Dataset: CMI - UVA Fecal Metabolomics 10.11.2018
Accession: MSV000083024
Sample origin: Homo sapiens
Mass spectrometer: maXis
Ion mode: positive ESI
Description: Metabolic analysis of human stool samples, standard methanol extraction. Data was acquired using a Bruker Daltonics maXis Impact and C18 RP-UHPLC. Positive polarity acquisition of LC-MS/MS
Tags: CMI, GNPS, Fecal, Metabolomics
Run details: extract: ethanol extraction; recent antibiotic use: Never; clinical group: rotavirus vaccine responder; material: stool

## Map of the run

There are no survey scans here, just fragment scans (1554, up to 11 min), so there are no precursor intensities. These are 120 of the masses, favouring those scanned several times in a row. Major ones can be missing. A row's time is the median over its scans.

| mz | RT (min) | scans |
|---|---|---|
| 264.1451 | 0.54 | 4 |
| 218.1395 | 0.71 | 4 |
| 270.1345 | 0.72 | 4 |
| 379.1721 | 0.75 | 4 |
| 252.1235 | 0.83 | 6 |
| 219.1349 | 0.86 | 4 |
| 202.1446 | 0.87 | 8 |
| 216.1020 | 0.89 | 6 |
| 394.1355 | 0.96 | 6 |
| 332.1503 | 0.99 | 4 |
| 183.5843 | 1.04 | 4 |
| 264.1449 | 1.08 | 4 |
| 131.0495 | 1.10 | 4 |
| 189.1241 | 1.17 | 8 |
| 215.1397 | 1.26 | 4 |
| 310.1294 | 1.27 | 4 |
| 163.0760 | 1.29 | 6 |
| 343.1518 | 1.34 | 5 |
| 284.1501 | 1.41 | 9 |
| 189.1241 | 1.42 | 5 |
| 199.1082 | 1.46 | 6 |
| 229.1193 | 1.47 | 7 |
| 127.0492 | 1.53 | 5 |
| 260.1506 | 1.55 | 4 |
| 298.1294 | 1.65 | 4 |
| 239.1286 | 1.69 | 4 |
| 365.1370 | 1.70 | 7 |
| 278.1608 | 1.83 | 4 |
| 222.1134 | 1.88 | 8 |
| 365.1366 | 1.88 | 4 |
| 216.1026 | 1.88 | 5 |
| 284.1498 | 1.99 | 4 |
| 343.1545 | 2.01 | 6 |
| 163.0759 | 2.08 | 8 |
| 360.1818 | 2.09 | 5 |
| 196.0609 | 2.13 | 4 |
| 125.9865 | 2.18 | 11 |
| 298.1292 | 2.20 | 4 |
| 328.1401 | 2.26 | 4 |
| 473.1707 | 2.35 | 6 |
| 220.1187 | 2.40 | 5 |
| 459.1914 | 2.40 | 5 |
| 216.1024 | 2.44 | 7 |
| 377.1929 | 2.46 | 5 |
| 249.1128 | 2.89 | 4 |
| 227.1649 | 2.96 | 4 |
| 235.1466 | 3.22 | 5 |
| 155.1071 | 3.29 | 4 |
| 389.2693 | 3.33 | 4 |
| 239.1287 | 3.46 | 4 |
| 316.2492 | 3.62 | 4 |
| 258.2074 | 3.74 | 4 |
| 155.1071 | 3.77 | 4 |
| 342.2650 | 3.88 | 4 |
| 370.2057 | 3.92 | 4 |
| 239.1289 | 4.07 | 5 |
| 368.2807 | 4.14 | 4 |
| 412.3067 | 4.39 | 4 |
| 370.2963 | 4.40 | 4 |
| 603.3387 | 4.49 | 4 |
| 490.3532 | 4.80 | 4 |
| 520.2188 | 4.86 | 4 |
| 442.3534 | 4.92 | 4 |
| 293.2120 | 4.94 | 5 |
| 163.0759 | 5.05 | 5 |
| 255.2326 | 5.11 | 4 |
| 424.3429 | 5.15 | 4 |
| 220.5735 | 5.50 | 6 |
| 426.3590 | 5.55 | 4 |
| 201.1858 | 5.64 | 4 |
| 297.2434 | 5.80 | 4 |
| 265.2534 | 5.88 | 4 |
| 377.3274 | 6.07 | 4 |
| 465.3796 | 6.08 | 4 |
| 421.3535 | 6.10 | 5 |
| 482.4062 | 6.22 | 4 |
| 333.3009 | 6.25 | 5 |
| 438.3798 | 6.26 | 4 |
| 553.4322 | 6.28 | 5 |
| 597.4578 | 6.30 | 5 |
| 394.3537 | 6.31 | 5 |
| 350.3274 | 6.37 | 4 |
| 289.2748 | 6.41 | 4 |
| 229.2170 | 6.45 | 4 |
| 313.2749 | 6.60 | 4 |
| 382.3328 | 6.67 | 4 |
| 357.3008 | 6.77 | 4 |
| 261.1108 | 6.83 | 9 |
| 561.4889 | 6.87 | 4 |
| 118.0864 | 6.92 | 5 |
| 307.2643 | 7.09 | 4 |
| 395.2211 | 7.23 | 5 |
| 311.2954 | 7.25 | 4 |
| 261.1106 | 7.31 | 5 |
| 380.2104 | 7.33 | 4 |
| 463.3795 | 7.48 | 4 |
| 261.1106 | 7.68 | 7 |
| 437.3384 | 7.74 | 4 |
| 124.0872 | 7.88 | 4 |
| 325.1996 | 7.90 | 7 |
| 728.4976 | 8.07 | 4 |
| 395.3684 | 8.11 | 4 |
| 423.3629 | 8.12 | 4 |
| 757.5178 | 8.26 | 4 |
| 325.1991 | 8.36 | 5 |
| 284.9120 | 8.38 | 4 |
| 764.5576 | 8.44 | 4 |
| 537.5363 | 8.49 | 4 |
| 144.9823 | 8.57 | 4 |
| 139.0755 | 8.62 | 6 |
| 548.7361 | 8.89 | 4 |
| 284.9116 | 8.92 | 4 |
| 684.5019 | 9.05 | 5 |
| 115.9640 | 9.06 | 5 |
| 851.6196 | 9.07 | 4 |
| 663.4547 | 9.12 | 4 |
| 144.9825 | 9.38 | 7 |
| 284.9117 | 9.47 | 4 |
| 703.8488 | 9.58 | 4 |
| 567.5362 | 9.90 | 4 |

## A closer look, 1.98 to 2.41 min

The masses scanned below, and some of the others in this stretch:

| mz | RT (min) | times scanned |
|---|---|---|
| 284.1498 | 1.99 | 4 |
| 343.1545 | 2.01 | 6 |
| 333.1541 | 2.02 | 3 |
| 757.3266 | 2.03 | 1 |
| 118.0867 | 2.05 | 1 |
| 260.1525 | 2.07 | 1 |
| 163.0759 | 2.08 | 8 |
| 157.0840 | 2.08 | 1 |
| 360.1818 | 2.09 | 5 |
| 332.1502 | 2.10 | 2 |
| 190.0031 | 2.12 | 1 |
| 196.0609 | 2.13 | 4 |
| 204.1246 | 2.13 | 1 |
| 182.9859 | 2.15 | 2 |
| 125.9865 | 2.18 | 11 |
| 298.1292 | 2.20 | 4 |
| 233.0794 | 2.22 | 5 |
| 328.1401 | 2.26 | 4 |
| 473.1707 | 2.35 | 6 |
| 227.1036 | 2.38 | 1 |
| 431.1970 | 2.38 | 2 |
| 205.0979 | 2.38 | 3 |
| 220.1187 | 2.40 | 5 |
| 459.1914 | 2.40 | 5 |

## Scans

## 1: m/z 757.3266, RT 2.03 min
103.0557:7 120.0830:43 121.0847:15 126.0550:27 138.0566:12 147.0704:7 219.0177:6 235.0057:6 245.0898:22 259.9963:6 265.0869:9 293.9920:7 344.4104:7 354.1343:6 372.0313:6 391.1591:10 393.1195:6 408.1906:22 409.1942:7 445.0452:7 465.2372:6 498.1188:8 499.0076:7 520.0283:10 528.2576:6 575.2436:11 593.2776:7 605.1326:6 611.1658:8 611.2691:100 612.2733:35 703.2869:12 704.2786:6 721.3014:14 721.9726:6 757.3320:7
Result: Mass differences fit C6H10O4 to 611.2691. Formula: undetermined. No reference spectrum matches.

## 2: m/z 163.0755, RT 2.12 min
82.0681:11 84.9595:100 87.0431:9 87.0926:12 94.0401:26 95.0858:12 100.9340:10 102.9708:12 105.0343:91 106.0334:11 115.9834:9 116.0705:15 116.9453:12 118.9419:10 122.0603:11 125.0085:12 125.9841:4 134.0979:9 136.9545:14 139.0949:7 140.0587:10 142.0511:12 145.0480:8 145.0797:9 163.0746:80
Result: Ion formula probably C10H11O2+. May be an in-source fragment. Much of the strong signal is not assigned to this ion.

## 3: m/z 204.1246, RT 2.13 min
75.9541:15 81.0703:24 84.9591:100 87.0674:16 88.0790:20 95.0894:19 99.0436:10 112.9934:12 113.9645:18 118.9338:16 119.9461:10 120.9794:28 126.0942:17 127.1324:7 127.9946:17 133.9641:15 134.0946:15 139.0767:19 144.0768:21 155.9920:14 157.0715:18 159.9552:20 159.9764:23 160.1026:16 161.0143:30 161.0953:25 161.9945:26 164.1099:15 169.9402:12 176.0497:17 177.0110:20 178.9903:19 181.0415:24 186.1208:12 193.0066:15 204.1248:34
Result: Ion formula probably C9H18NO4+. A better scan would help confirm this. Much of the strong signal is not assigned to this ion.

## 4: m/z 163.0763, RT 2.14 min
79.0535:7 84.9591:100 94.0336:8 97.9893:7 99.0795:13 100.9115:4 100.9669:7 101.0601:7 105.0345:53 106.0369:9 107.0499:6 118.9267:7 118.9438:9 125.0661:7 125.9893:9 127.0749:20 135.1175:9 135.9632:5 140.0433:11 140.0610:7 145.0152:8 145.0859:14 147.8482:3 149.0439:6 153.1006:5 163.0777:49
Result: Ion formula C10H11O2+; adduct and structure open. A better scan would help confirm this.

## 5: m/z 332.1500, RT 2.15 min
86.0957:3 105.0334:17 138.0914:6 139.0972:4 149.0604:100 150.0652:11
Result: Diethylene glycol dibenzoate, O=C(OCCOCCOC(=O)c1ccccc1)c1ccccc1; C18H18O5, [M+NH4]+. No standard was run.
Structure candidates for C18H18O5 [M+NH4]+, most likely first:
  Diethylene glycol dibenzoate, O=C(OCCOCCOC(=O)c1ccccc1)c1ccccc1: 97%
  not listed: 3%
Peak formulas, by exact mass:
  m/z 105.0334 C7H5O+ benzoyl
  m/z 149.0604 C9H9O2+

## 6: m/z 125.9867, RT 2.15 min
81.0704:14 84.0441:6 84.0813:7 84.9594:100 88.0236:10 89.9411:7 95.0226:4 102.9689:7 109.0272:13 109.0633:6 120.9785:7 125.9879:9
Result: Reads as inorganic or metal-containing ion.

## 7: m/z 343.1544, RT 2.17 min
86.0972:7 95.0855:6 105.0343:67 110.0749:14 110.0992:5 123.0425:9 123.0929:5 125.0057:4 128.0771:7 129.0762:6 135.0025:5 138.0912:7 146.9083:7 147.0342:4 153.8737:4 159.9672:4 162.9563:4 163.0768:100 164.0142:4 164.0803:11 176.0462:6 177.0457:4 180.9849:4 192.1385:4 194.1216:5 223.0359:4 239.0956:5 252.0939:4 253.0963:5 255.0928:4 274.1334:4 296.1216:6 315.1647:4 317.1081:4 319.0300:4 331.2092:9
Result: Ion formula C20H23O5+; adduct and structure open.

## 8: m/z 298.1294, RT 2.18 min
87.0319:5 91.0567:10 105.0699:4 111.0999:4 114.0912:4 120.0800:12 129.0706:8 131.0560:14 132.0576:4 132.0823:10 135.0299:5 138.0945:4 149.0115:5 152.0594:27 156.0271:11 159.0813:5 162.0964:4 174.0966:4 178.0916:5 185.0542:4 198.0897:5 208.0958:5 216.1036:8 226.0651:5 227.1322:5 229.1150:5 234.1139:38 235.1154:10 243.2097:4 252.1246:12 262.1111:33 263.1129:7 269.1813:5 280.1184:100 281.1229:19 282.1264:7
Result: Ion formula C14H20NO6+; adduct and structure open. A better scan would help confirm this.
Peak formulas, by exact mass:
  m/z 105.0699 C8H9+
  m/z 114.0912 C6H12NO+
  m/z 129.0706 C10H9+
  m/z 135.0299 C4H7O5+
  m/z 159.0813 C11H11O+
  m/z 234.1139 C13H16NO3+
  m/z 252.1246 C13H18NO4+
  m/z 280.1184 C14H18NO5+

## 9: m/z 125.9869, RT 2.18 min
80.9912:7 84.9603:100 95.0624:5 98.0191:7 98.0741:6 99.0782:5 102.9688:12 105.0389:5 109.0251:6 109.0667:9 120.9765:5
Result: Likely calcium adduct ion: CaC3H4NO2+.

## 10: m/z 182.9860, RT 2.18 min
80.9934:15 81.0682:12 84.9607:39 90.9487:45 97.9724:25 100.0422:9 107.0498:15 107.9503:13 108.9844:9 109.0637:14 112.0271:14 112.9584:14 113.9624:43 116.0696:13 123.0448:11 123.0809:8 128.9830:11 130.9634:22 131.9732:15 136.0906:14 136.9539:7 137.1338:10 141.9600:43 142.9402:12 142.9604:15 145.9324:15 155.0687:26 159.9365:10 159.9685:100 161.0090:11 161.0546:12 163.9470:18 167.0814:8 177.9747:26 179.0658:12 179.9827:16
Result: Reads as inorganic or metal-containing ion.

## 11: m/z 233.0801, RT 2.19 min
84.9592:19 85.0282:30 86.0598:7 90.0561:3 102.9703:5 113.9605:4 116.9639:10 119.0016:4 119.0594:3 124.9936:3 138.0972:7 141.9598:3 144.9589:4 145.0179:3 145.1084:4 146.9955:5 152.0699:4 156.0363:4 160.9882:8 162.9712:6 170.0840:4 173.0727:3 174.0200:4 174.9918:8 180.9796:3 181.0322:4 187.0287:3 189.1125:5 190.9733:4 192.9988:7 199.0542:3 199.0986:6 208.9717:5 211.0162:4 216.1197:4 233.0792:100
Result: Ion formula probably C11H14NaO4+. This ion alone may not settle the call.

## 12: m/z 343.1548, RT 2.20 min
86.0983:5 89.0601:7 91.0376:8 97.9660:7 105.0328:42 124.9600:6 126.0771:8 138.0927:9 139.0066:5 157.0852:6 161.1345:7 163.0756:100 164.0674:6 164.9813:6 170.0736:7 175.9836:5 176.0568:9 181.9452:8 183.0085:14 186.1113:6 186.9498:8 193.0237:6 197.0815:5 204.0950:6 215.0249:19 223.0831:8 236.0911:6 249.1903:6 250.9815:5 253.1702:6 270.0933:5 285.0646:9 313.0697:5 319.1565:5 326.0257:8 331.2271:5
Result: Likely Di(propylene glycol) dibenzoate, CC(COCC(C)OC(=O)c1ccccc1)OC(=O)c1ccccc1 or a close isomer (C20H22O5, [M+H]+).
Structure candidates for C20H22O5 [M+H]+, most likely first:
  Di(propylene glycol) dibenzoate, CC(COCC(C)OC(=O)c1ccccc1)OC(=O)c1ccccc1: 45%
  3-(3-benzoyloxypropoxy)propyl benzoate, O=C(OCCCOCCCOC(=O)c1ccccc1)c1ccccc1: 8%
  2-(2-benzoyloxypropoxy)propyl benzoate, CC(COC(=O)c1ccccc1)OCC(C)OC(=O)c1ccccc1: 6%
  3-(2-benzoyloxypropoxy)propyl benzoate, CC(COCCCOC(=O)c1ccccc1)OC(=O)c1ccccc1: 3%
  not listed: 38%
Peak formulas, by exact mass:
  m/z 105.0328 C7H5O+
  m/z 163.0756 C10H11O2+
  m/z 197.0815 C10H13O4+

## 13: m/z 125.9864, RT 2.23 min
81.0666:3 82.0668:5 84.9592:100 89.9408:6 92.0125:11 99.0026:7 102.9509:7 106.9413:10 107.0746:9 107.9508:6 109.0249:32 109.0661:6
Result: Reads as inorganic or metal-containing ion.

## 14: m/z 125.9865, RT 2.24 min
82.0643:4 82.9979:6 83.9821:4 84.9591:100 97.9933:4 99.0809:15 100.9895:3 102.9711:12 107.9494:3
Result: Reads as inorganic or metal-containing ion.

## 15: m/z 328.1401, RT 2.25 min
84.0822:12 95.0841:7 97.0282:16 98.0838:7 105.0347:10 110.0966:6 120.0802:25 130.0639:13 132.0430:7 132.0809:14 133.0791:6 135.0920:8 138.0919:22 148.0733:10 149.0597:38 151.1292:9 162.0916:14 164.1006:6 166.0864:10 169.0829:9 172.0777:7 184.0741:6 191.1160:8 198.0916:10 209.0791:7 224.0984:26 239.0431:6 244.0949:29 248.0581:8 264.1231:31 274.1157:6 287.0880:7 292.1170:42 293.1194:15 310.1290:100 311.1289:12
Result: Ion C15H22NO7+, likely [M+H]+ of C15H21NO7; structure open.
Structure candidates for C15H21NO7 [M+H]+, most likely first:
  O=CC(NC(Cc1ccccc1)C(=O)O)C(O)C(O)C(O)CO: 14%
  not listed: 86%
Peak formulas, by exact mass:
  m/z 97.0282 C5H5O2+
  m/z 105.0347 C7H5O+
  m/z 110.0966 C7H12N+
  m/z 120.0802 C8H10N+
  m/z 132.0809 C9H10N+
  m/z 138.0919 C8H12NO+
  m/z 149.0597 C9H9O2+
  m/z 162.0916 C10H12NO+
  m/z 166.0864 C9H12NO2+
  m/z 198.0916 C13H12NO+
  m/z 244.0949 C11H16O6+•
  m/z 264.1231 C14H18NO4+
  m/z 310.1290 C15H20NO6+

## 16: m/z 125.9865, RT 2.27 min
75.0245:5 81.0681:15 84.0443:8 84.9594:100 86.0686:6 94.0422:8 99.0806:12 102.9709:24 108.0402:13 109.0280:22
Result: Likely calcium adduct ion: CaC3H4NO2+.

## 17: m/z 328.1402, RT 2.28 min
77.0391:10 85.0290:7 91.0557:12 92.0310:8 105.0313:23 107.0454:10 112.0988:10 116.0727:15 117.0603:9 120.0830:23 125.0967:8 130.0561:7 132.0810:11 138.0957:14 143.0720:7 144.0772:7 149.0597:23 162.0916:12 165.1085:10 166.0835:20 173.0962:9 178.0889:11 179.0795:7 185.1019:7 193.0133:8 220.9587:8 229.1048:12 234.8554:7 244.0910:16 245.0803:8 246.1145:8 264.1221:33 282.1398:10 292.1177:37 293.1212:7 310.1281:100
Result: Ion C15H22NO7+, likely [M+H]+ of C15H21NO7; structure open.
Structure candidates for C15H21NO7 [M+H]+, most likely first:
  O=CC(NC(Cc1ccccc1)C(=O)O)C(O)C(O)C(O)CO: 14%
  not listed: 86%
Peak formulas, by exact mass:
  m/z 77.0391 C6H5+
  m/z 85.0290 C4H5O2+
  m/z 125.0967 C8H13O+
  m/z 132.0810 C9H10N+
  m/z 149.0597 C9H9O2+
  m/z 162.0916 C10H12NO+
  m/z 173.0962 C12H13O+
  m/z 245.0803 C14H13O4+
  m/z 292.1177 C15H18NO5+
  m/z 310.1281 C15H20NO6+

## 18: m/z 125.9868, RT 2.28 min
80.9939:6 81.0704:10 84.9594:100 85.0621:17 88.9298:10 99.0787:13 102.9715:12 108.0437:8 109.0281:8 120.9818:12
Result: Likely calcium adduct ion: CaC3H4NO2+.

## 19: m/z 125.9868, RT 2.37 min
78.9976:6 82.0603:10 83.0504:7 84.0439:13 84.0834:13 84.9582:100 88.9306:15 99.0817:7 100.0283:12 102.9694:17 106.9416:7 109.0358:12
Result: Reads as inorganic or metal-containing ion. A better scan would help confirm this.

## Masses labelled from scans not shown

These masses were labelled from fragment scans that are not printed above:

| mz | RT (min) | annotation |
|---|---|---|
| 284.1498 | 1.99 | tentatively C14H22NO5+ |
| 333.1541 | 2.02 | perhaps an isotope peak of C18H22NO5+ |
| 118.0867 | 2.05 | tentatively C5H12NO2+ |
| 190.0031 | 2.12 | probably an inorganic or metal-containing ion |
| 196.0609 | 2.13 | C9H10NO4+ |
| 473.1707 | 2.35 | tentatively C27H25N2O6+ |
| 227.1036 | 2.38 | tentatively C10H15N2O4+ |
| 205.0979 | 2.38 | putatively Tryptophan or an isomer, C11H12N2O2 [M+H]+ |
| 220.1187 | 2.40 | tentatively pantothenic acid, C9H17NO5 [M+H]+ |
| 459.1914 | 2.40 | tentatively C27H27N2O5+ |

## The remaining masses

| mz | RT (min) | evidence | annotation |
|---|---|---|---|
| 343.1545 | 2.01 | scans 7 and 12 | likely Di(propylene glycol) dibenzoate or an isomer, C20H22O5 [M+H]+, usually a lab contaminant |
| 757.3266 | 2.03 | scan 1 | unknown |
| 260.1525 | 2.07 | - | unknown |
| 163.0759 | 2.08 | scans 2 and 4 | tentatively C10H11O2+ (the spectrum may be mixed) |
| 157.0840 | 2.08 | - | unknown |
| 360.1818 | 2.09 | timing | probably [M+NH4]+ of the molecule that gives 343.1545 (likely Di(propylene glycol) dibenzoate or an isomer), usually a lab contaminant |
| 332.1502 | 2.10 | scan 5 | Diethylene glycol dibenzoate, C18H18O5 [M+NH4]+, usually a lab contaminant |
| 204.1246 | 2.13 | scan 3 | tentatively C9H18NO4+ (the spectrum may be mixed) |
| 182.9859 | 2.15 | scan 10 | probably an inorganic or metal-containing ion |
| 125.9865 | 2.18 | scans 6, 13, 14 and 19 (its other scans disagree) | probably an inorganic or metal-containing ion |
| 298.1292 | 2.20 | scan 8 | probably C14H20NO6+ |
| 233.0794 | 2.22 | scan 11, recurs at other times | tentatively C11H14NaO4+ (perhaps background, or a peak's tail) |
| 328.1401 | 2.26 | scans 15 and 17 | probably C15H21NO7 [M+H]+ |
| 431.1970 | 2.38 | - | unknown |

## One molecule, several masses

- At 2.01 min, 2 masses probably come from one molecule, likely Di(propylene glycol) dibenzoate or an isomer (C20H22O5), usually a lab contaminant: 343.1545 [M+H]+ and 360.1818 [M+NH4]+.